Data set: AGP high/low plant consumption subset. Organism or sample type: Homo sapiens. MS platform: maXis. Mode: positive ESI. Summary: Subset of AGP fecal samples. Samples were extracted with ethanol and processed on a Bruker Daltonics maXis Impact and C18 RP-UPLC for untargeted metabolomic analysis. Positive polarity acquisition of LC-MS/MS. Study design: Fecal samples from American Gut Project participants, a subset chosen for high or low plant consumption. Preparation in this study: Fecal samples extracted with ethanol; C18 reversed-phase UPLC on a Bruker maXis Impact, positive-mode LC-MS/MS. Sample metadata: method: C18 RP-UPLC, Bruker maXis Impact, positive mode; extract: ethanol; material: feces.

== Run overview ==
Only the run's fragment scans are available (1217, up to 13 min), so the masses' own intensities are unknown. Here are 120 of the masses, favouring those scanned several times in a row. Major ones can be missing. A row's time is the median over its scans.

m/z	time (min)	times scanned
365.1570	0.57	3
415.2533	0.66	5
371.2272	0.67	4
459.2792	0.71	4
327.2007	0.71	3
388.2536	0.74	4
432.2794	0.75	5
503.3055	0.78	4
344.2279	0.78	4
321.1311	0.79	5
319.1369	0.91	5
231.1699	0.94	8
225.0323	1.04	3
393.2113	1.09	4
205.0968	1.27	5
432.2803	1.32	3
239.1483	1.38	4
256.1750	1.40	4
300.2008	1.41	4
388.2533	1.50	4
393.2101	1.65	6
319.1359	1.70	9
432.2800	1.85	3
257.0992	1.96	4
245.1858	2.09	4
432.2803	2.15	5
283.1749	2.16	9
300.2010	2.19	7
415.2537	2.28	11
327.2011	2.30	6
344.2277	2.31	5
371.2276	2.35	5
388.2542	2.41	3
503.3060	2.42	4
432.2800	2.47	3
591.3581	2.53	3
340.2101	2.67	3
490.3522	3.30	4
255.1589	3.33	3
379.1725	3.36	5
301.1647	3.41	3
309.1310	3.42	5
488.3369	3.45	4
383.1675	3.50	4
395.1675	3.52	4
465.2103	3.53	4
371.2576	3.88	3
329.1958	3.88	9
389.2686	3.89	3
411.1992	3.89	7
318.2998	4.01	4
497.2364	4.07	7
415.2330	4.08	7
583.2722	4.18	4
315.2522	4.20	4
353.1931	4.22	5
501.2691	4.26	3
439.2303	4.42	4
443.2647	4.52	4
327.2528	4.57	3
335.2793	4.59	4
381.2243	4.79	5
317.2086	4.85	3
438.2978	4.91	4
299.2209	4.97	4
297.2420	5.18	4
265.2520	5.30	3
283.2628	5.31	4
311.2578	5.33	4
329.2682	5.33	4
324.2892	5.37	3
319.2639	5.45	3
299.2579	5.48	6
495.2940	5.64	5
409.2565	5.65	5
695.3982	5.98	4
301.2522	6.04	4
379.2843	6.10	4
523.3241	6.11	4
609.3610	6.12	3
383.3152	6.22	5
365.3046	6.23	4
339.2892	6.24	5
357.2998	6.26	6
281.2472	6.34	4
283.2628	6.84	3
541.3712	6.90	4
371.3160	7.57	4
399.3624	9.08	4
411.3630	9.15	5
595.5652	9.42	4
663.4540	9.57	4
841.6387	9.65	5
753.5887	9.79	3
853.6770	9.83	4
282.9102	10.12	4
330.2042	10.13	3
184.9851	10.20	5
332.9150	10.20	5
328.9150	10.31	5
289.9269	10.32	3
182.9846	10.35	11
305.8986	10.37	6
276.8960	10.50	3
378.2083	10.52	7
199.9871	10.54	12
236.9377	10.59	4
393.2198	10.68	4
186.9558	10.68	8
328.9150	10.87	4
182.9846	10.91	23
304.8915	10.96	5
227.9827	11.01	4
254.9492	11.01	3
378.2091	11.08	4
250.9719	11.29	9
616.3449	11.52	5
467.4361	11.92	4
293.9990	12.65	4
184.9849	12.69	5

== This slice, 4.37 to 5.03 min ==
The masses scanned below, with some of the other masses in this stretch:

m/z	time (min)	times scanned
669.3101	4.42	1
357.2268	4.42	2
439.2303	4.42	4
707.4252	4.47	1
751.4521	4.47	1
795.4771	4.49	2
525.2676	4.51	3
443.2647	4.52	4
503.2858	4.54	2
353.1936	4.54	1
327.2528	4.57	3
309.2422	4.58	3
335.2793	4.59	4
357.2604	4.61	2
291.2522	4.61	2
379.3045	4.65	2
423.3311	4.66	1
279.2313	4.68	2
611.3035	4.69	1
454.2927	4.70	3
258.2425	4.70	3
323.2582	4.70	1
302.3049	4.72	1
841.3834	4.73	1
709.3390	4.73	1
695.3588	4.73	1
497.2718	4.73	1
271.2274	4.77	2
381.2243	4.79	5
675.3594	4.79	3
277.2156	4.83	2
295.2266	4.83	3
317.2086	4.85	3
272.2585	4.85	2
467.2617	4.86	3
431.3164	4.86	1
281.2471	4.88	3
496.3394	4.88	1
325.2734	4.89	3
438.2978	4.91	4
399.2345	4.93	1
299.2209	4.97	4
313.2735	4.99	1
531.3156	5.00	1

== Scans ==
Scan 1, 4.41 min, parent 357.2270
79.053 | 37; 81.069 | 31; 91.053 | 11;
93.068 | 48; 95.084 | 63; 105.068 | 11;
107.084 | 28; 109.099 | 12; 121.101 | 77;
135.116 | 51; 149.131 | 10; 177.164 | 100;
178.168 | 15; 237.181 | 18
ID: C19H33O6+; most likely C19H32O6 as [M+H]+. No structure assigned.
Peaks: 149.131: C11H17+ | 135.116: C10H15+ | 121.101: C9H13+ | 107.084: C8H11+ | 105.068: C8H9+ | 95.084: C7H11+ | 93.068: C7H9+ | 91.053: C7H7+ | 81.069: C6H9+ | 79.053: C6H7+

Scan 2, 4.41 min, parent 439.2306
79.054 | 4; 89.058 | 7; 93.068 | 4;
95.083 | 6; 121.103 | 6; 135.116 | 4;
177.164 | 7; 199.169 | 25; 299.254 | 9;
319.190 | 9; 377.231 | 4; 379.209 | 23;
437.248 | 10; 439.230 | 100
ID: Ion formula C21H36NaO8+; adduct and structure open. This scan alone may not settle the call.

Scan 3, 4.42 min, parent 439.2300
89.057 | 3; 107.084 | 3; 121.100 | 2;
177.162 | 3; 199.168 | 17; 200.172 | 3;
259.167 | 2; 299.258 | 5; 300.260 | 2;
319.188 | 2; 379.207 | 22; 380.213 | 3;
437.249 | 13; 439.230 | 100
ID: C21H36NaO8+; most likely C21H36O8 as [M+Na]+. No structure assigned. Class: Carboxylic acids and derivatives.
Ranked candidates for C21H36O8 [M+Na]+: [(2S,3S,4R)-2,3,4-triacetyloxytridecyl] acetate, CCCCCCCCCC(OC(C)=O)C(OC(C)=O)C(COC(C)=O)OC(C)=O (0.16) | [7-acetyloxy-4,4-bis(3-acetyloxypropyl)heptyl] acetate, CC(=O)OCCCC(CCCOC(C)=O)(CCCOC(C)=O)CCCOC(C)=O (0.09) | not listed (0.75)
Peaks: 439.230: precursor | 379.207: C19H32NaO6+ (loss of C2H4O2) | 319.188: C19H27O4+ | 299.258: C18H35O3+ | 199.168: C12H23O2+ | 177.162: C13H21+ | 121.100: C9H13+ | 107.084: C8H11+

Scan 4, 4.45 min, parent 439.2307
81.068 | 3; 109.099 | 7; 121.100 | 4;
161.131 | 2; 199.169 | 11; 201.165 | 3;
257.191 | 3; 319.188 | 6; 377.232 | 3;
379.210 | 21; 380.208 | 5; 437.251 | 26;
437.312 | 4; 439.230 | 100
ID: Tentative composition C21H36NaO8+. This scan alone may not settle the call.

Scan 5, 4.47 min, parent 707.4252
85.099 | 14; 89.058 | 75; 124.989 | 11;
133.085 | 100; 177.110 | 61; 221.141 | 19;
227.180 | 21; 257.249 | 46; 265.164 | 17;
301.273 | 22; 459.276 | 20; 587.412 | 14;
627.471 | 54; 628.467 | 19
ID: C32H67O14S+; most likely C32H66O14S as [M+H]+. No structure assigned. Class: Organic sulfuric acids and derivatives.
Peaks: 459.276: C20H43O11+ | 301.273: C18H37O3+ | 265.164: C12H25O6+ | 177.110: C8H17O4+ | 133.085: C6H13O3+ | 124.989: C2H5O4S+ | 89.058: C4H9O2+

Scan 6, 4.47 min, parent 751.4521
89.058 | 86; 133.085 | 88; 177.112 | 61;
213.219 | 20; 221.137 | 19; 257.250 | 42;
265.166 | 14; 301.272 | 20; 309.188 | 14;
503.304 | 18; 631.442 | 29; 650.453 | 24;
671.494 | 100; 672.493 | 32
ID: Tentative composition C34H71O15S+.
Ranked candidates for C34H70O15S [M+H]+: CCCCCCCCCCCCOCCOCCOCCOCCOCCOCCOCCOCCOCCOCCOCCOS(=O)(=O)O (0.43) | not listed (0.57)
Peaks: 503.304: C22H47O12+ | 309.188: C14H29O7+ | 301.272: C18H37O3+ | 221.137: C10H21O5+ | 213.219: C14H29O+ | 177.112: C8H17O4+ | 133.085: C6H13O3+ | 89.058: C4H9O2+

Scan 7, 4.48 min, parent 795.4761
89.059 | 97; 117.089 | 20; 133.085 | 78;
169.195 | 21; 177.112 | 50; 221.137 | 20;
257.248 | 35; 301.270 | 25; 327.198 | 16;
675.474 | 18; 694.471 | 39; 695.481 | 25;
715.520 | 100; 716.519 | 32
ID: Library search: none. No formula scored well. By mass alone: 169.195 C12H25+, 133.085 C6H13O3+, 89.059 C4H9O2+.

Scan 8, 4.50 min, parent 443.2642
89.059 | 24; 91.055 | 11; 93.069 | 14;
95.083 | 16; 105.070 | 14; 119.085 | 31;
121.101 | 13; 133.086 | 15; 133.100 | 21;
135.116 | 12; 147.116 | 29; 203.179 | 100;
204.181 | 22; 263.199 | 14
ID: C23H39O8+; most likely C23H38O8 as [M+H]+. No structure assigned.
Peaks: 263.199: C17H27O2+ | 203.179: C15H23+ | 147.116: C11H15+ | 135.116: C10H15+ | 133.100: C10H13+ | 121.101: C9H13+ | 119.085: C9H11+ | 105.070: C8H9+ | 93.069: C7H9+ | 89.059: C4H9O2+

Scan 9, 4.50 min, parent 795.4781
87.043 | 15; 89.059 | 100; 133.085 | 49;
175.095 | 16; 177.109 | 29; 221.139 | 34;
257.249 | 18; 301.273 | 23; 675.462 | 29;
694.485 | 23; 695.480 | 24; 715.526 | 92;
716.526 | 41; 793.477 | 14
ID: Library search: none. No formula scored well. By mass alone: 89.059 C4H9O2+, 87.043 C4H7O2+.

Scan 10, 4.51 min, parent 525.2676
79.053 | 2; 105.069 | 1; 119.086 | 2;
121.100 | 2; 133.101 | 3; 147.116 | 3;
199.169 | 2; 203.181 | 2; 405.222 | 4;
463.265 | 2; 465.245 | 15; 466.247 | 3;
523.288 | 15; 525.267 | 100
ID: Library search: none. No formula scored well. Losses from the precursor: C2H4O2 to 465.245. By mass alone: 147.116 C11H15+, 133.101 C10H13+, 121.100 C9H13+, 105.069 C8H9+, 79.053 C6H7+.

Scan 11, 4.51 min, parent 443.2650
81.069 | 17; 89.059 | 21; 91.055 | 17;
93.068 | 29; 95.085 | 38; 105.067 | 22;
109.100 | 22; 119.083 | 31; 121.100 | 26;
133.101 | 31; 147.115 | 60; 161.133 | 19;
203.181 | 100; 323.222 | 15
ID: Ion formula C23H39O8+; adduct and structure open. This scan alone may not settle the call.

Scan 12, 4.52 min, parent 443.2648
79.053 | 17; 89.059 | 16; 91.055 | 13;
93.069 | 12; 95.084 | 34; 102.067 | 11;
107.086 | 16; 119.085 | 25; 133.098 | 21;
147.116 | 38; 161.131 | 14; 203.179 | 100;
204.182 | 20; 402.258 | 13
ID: Tentative composition C23H39O8+.
Ranked candidates for C23H38O8 [M+H]+: Cochliobolin E, CC(=O)OCC1C2C(COC3OC(CO)C(O)C(O)C3O)=C(C)C1(C)CCC2C(C)C (0.11) | not listed (0.89)
Peaks: 203.179: C15H23+ | 161.131: C12H17+ | 147.116: C11H15+ | 119.085: C9H11+ | 95.084: C7H11+ | 93.069: C7H9+ | 89.059: C4H9O2+ | 79.053: C6H7+

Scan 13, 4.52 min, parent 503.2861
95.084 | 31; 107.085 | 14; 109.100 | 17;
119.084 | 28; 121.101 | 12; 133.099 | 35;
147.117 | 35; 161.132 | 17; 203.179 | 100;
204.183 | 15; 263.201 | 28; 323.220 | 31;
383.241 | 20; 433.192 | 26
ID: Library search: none. No formula scored well. Losses from the precursor: C6H12O6 to 323.220. By mass alone: 161.132 C12H17+, 147.117 C11H15+, 121.101 C9H13+, 119.084 C9H11+, 109.100 C8H13+, 107.085 C8H11+, 95.084 C7H11+.

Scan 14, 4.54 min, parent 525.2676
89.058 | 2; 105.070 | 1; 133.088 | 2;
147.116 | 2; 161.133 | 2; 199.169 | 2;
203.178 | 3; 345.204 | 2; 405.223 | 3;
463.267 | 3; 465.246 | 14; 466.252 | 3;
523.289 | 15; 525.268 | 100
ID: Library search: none. No formula scored well. Losses from the precursor: C2H4O2 to 465.246, C6H12O6 to 345.204. By mass alone: 147.116 C11H15+, 105.070 C8H9+, 89.058 C4H9O2+.

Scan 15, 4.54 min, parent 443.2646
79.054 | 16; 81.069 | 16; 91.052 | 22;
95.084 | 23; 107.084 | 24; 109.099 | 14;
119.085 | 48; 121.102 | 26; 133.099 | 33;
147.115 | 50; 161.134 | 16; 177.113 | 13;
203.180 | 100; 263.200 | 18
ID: Ion formula C23H39O8+; adduct and structure open. This scan alone may not settle the call.

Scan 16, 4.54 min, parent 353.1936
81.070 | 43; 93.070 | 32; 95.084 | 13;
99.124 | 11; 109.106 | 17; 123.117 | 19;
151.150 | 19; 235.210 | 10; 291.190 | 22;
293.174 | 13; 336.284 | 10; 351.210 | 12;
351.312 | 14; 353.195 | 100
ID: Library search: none. No formula scored well. By mass alone: 95.084 C7H11+, 93.070 C7H9+, 81.070 C6H9+.

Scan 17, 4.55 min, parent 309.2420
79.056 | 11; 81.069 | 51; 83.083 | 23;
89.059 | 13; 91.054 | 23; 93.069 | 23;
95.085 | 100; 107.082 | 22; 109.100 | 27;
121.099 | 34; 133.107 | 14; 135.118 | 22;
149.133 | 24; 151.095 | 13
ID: Ion formula C19H33O3+; adduct and structure open. This scan alone may not settle the call.
Ranked candidates for C19H34O4 [M+H-H2O]+: Avocadyne Acetate, C#CCCCCCCCCCCCC(O)CC(O)COC(C)=O (0.10) | not listed (0.90)
Peaks: 109.100: C8H13+ | 95.085: C7H11+ | 93.069: C7H9+ | 91.054: C7H7+ | 81.069: C6H9+

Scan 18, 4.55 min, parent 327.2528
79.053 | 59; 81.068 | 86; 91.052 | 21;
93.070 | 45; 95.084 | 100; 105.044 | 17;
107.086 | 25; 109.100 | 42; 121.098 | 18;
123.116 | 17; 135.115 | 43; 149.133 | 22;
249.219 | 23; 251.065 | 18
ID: C19H35O4+; most likely C19H34O4 as [M+H]+. No structure assigned. Class: Fatty Acyls.
Peaks: 249.219: C17H29O+ (loss of C2H6O3) | 135.115: C10H15+ | 123.116: C9H15+ | 109.100: C8H13+ | 107.086: C8H11+ | 95.084: C7H11+ | 93.070: C7H9+ | 79.053: C6H7+

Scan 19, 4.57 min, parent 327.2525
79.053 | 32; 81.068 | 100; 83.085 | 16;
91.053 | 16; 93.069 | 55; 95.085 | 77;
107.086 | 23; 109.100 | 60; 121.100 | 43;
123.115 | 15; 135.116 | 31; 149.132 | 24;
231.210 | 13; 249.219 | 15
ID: C19H35O4+; most likely C19H34O4 as [M+H]+. No structure assigned. Class: Fatty Acyls.
Peaks: 249.219: C17H29O+ (loss of C2H6O3) | 231.210: C17H27+ | 149.132: C11H17+ | 135.116: C10H15+ | 121.100: C9H13+ | 109.100: C8H13+ | 107.086: C8H11+ | 95.085: C7H11+ | 93.069: C7H9+ | 83.085: C6H11+ | 81.068: C6H9+ | 79.053: C6H7+

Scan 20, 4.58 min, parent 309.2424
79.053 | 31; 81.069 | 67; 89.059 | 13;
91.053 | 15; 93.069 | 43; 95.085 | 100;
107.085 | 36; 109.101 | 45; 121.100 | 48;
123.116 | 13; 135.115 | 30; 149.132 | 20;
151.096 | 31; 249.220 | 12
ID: Appears at about the same time as scan 18, and together they fit one molecule, C19H34O4, as [M+H]+ there and [M+H-H2O]+ here. That would make the ion C19H33O3+.
Peaks: 249.220: C17H29O+ (loss of C2H4O2) | 149.132: C11H17+ | 135.115: C10H15+ | 123.116: C9H15+ | 121.100: C9H13+ | 109.101: C8H13+ | 107.085: C8H11+ | 95.085: C7H11+ | 93.069: C7H9+ | 81.069: C6H9+ | 79.053: C6H7+

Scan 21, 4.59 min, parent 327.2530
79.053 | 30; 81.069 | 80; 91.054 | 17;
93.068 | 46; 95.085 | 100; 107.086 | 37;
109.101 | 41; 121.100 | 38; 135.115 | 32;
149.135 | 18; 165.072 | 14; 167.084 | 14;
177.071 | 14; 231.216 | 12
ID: C19H35O4+; most likely C19H34O4 as [M+H]+. No structure assigned. Class: Fatty Acyls.
Peaks: 135.115: C10H15+ | 121.100: C9H13+ | 109.101: C8H13+ | 107.086: C8H11+ | 95.085: C7H11+ | 93.068: C7H9+ | 91.054: C7H7+ | 81.069: C6H9+ | 79.053: C6H7+

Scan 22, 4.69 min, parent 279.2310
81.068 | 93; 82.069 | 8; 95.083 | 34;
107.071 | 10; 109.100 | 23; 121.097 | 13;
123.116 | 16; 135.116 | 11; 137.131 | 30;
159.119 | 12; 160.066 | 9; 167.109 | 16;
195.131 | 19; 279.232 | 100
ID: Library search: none. No formula scored well. By mass alone: 137.131 C10H17+, 135.116 C10H15+, 123.116 C9H15+, 109.100 C8H13+.

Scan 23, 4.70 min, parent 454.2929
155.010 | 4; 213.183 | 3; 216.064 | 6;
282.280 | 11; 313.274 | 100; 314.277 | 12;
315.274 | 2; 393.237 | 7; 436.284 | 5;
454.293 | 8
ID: lysophosphatidylethanolamine; LPE 16:0; C21H44NO7P; [M+H]+.
Peaks: 454.293: precursor | 393.237: C19H38O6P+ (loss of C2H7NO) | 155.010: C3H8O5P+

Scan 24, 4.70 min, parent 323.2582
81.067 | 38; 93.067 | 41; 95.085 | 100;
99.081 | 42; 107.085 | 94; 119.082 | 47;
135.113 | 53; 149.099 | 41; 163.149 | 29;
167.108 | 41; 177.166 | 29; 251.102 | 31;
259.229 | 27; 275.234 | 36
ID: Ion formula C20H35O3+; adduct and structure open. Some main peaks are unassigned, so the spectrum may be mixed.

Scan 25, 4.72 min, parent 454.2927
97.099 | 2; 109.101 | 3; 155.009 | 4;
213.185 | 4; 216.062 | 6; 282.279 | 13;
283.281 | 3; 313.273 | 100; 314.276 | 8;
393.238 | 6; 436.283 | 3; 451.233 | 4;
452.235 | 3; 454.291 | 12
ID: [M+H]+ of LPE 16:0, C21H44NO7P (rule-based lipid annotation).
Peaks: 454.291: precursor | 393.238: C19H38O6P+ (loss of C2H7NO) | 313.273: C19H37O3+ | 216.062: C5H15NO6P+

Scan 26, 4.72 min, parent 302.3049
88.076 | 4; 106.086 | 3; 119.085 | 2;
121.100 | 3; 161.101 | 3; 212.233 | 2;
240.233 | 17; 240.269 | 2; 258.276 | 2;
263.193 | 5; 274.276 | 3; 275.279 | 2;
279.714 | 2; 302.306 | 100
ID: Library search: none. No formula scored well. By mass alone: 106.086 C4H12NO2+, 88.076 C4H10NO+.

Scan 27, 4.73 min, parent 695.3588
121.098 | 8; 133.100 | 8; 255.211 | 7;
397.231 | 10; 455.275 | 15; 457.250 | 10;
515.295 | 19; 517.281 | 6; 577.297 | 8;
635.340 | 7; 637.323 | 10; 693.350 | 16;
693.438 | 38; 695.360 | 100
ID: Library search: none. No formula scored well. Losses from the precursor: C6H12O6 to 515.295. By mass alone: 133.100 C10H13+.

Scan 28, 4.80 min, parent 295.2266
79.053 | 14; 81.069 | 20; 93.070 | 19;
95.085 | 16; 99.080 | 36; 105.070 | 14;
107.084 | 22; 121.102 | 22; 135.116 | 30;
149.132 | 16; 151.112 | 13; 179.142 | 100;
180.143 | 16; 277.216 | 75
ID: [M+H]+ of C18H30O3. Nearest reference: FA 18:3;O; the fit is partial. Compound class: fatty acid.
Peaks: 277.216: C18H29O2+ (loss of H2O) | 179.142: C12H19O+ | 151.112: C10H15O+ | 149.132: C11H17+ | 135.116: C10H15+ | 107.084: C8H11+ | 105.070: C8H9+ | 99.080: C6H11O+ | 95.085: C7H11+ | 93.070: C7H9+ | 81.069: C6H9+

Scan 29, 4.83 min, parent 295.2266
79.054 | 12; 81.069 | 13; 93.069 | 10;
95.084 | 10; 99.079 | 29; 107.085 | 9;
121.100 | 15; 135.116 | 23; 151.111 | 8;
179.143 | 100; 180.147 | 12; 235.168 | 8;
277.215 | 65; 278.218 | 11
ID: [M+H]+ of FA 18:3;O, C18H30O3; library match, given at the level the spectrum supports. Only the carbons, unsaturation and extra oxygens of the chain are known. Class: fatty acid.
Peaks: 277.215: C18H29O2+ (loss of H2O) | 235.168: C15H23O2+ (loss of C3H8O) | 179.143: C12H19O+ | 151.111: C10H15O+ | 135.116: C10H15+ | 121.100: C9H13+ | 107.085: C8H11+ | 99.079: C6H11O+ | 95.084: C7H11+ | 93.069: C7H9+ | 81.069: C6H9+ | 79.054: C6H7+

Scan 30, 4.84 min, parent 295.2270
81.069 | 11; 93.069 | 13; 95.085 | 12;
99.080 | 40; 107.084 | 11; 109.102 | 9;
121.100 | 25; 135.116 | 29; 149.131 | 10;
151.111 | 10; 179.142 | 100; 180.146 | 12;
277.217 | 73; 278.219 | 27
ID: C18H30O3, seen as [M+H]+: FA 18:3;O. (fatty acid).
Peaks: 179.142: C12H19O+ | 151.111: C10H15O+ | 149.131: C11H17+ | 135.116: C10H15+ | 121.100: C9H13+ | 107.084: C8H11+ | 99.080: C6H11O+ | 95.085: C7H11+ | 93.069: C7H9+ | 81.069: C6H9+

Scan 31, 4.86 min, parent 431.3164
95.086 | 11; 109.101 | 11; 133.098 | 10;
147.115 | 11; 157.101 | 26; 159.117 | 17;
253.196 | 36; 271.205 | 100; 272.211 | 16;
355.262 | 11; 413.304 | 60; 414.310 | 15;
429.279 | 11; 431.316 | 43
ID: C27H43O4+; most likely C27H42O4 as [M+H]+. No structure assigned. Class: Steroids and steroid derivatives.
Peaks: 431.316: precursor | 414.310: C27H42O3+• | 413.304: C27H41O3+ (loss of H2O) | 355.262: C24H35O2+ (loss of C3H8O2) | 271.205: C19H27O+ | 157.101: C12H13+ | 147.115: C11H15+ | 109.101: C8H13+ | 95.086: C7H11+

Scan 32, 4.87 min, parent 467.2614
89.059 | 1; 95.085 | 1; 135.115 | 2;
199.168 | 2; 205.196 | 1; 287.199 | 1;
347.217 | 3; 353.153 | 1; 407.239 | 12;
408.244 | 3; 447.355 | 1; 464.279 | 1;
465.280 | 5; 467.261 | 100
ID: C23H40NaO8+; most likely C23H40O8 as [M+Na]+. No structure assigned.
Peaks: 467.261: precursor | 353.153: C16H26NaO7+ | 347.217: C19H32NaO4+ | 199.168: C12H23O2+ | 135.115: C10H15+ | 95.085: C7H11+ | 89.059: C4H9O2+

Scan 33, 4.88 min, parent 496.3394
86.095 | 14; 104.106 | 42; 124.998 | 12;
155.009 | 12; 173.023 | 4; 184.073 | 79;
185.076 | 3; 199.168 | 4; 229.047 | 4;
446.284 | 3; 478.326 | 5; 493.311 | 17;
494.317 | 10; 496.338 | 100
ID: Lipid: LPC 16:0 (C24H50NO7P, [M+H]+). Branching and the place of the chain on the backbone are not determined.
Peaks: 496.338: precursor | 478.326: C24H49NO6P+ (loss of H2O) | 199.168: C12H23O2+ | 184.073: C5H15NO4P+ | 155.009: C3H8O5P+ | 124.998: C2H6O4P+ | 104.106: C5H14NO+

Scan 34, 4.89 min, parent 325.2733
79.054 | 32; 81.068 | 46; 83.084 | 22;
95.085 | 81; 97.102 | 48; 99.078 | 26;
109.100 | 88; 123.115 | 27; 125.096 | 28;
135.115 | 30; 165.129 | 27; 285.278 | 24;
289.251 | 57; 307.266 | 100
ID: Ion formula C20H37O3+; adduct and structure open.

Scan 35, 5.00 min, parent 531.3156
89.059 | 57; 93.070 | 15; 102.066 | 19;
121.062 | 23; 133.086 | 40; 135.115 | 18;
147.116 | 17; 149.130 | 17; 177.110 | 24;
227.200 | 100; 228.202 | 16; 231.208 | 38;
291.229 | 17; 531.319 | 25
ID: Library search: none. No formula scored well. By mass alone: 147.116 C11H15+, 135.115 C10H15+, 133.086 C6H13O3+, 89.059 C4H9O2+.

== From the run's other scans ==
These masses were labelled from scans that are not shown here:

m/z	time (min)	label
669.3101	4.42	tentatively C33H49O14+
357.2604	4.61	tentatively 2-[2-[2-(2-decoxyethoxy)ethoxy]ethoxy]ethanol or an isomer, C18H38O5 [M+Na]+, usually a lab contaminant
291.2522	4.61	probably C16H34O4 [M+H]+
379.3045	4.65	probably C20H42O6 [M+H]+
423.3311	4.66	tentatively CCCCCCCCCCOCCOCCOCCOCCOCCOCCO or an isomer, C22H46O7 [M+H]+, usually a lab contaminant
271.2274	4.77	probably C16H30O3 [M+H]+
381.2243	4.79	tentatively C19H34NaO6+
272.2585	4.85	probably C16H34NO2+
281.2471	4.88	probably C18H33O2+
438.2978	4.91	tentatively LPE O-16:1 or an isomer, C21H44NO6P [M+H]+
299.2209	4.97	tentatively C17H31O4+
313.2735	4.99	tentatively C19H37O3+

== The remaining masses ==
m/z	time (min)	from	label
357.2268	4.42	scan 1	probably C19H32O6 [M+H]+
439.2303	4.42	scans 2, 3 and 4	probably C21H36O8 [M+Na]+
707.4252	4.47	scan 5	probably C32H66O14S [M+H]+
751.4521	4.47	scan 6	tentatively C34H71O15S+
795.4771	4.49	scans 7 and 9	no label
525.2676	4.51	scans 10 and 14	no label
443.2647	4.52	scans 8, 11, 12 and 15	probably C23H38O8 [M+H]+
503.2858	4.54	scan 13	no label
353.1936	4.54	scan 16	no label
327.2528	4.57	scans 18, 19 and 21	probably C19H34O4 [M+H]+
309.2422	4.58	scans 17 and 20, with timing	probably [M+H-H2O]+ of the molecule that gives 327.2528 (C19H34O4)
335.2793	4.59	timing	probably [M+H]+ of the molecule that gives 357.2604 (C18H38O5), usually a lab contaminant
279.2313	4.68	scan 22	no label
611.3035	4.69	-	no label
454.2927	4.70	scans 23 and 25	LPE 16:0, C21H44NO7P [M+H]+
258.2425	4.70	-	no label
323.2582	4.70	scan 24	probably C20H35O3+ (the spectrum may be mixed)
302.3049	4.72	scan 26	no label
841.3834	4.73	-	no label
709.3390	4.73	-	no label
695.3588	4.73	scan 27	no label
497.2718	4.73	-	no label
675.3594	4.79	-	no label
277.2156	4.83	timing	probably [M+H-H2O]+ of the molecule that gives 295.2266 (putatively FA 18:3;O)
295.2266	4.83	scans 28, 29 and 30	putatively FA 18:3;O, C18H30O3 [M+H]+
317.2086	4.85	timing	probably [M+Na]+ of the molecule that gives 295.2266 (putatively FA 18:3;O)
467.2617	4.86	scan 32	probably C23H40O8 [M+Na]+
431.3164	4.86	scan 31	probably C27H42O4 [M+H]+
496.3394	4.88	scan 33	LPC 16:0, C24H50NO7P [M+H]+
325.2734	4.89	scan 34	probably C20H37O3+
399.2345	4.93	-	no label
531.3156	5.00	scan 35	no label

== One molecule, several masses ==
- At 4.57 min, 2 masses probably come from one molecule, C19H34O4: 327.2528 [M+H]+ and 309.2422 [M+H-H2O]+.
- At 4.61 min, 2 masses probably come from one molecule, tentatively 2-[2-[2-(2-decoxyethoxy)ethoxy]ethoxy]ethanol or an isomer (C18H38O5), usually a lab contaminant: 357.2604 [M+Na]+ and 335.2793 [M+H]+.
- At 4.83 min, 3 masses probably come from one molecule, putatively FA 18:3;O (C18H30O3): 295.2266 [M+H]+, 317.2086 [M+Na]+ and 277.2156 [M+H-H2O]+.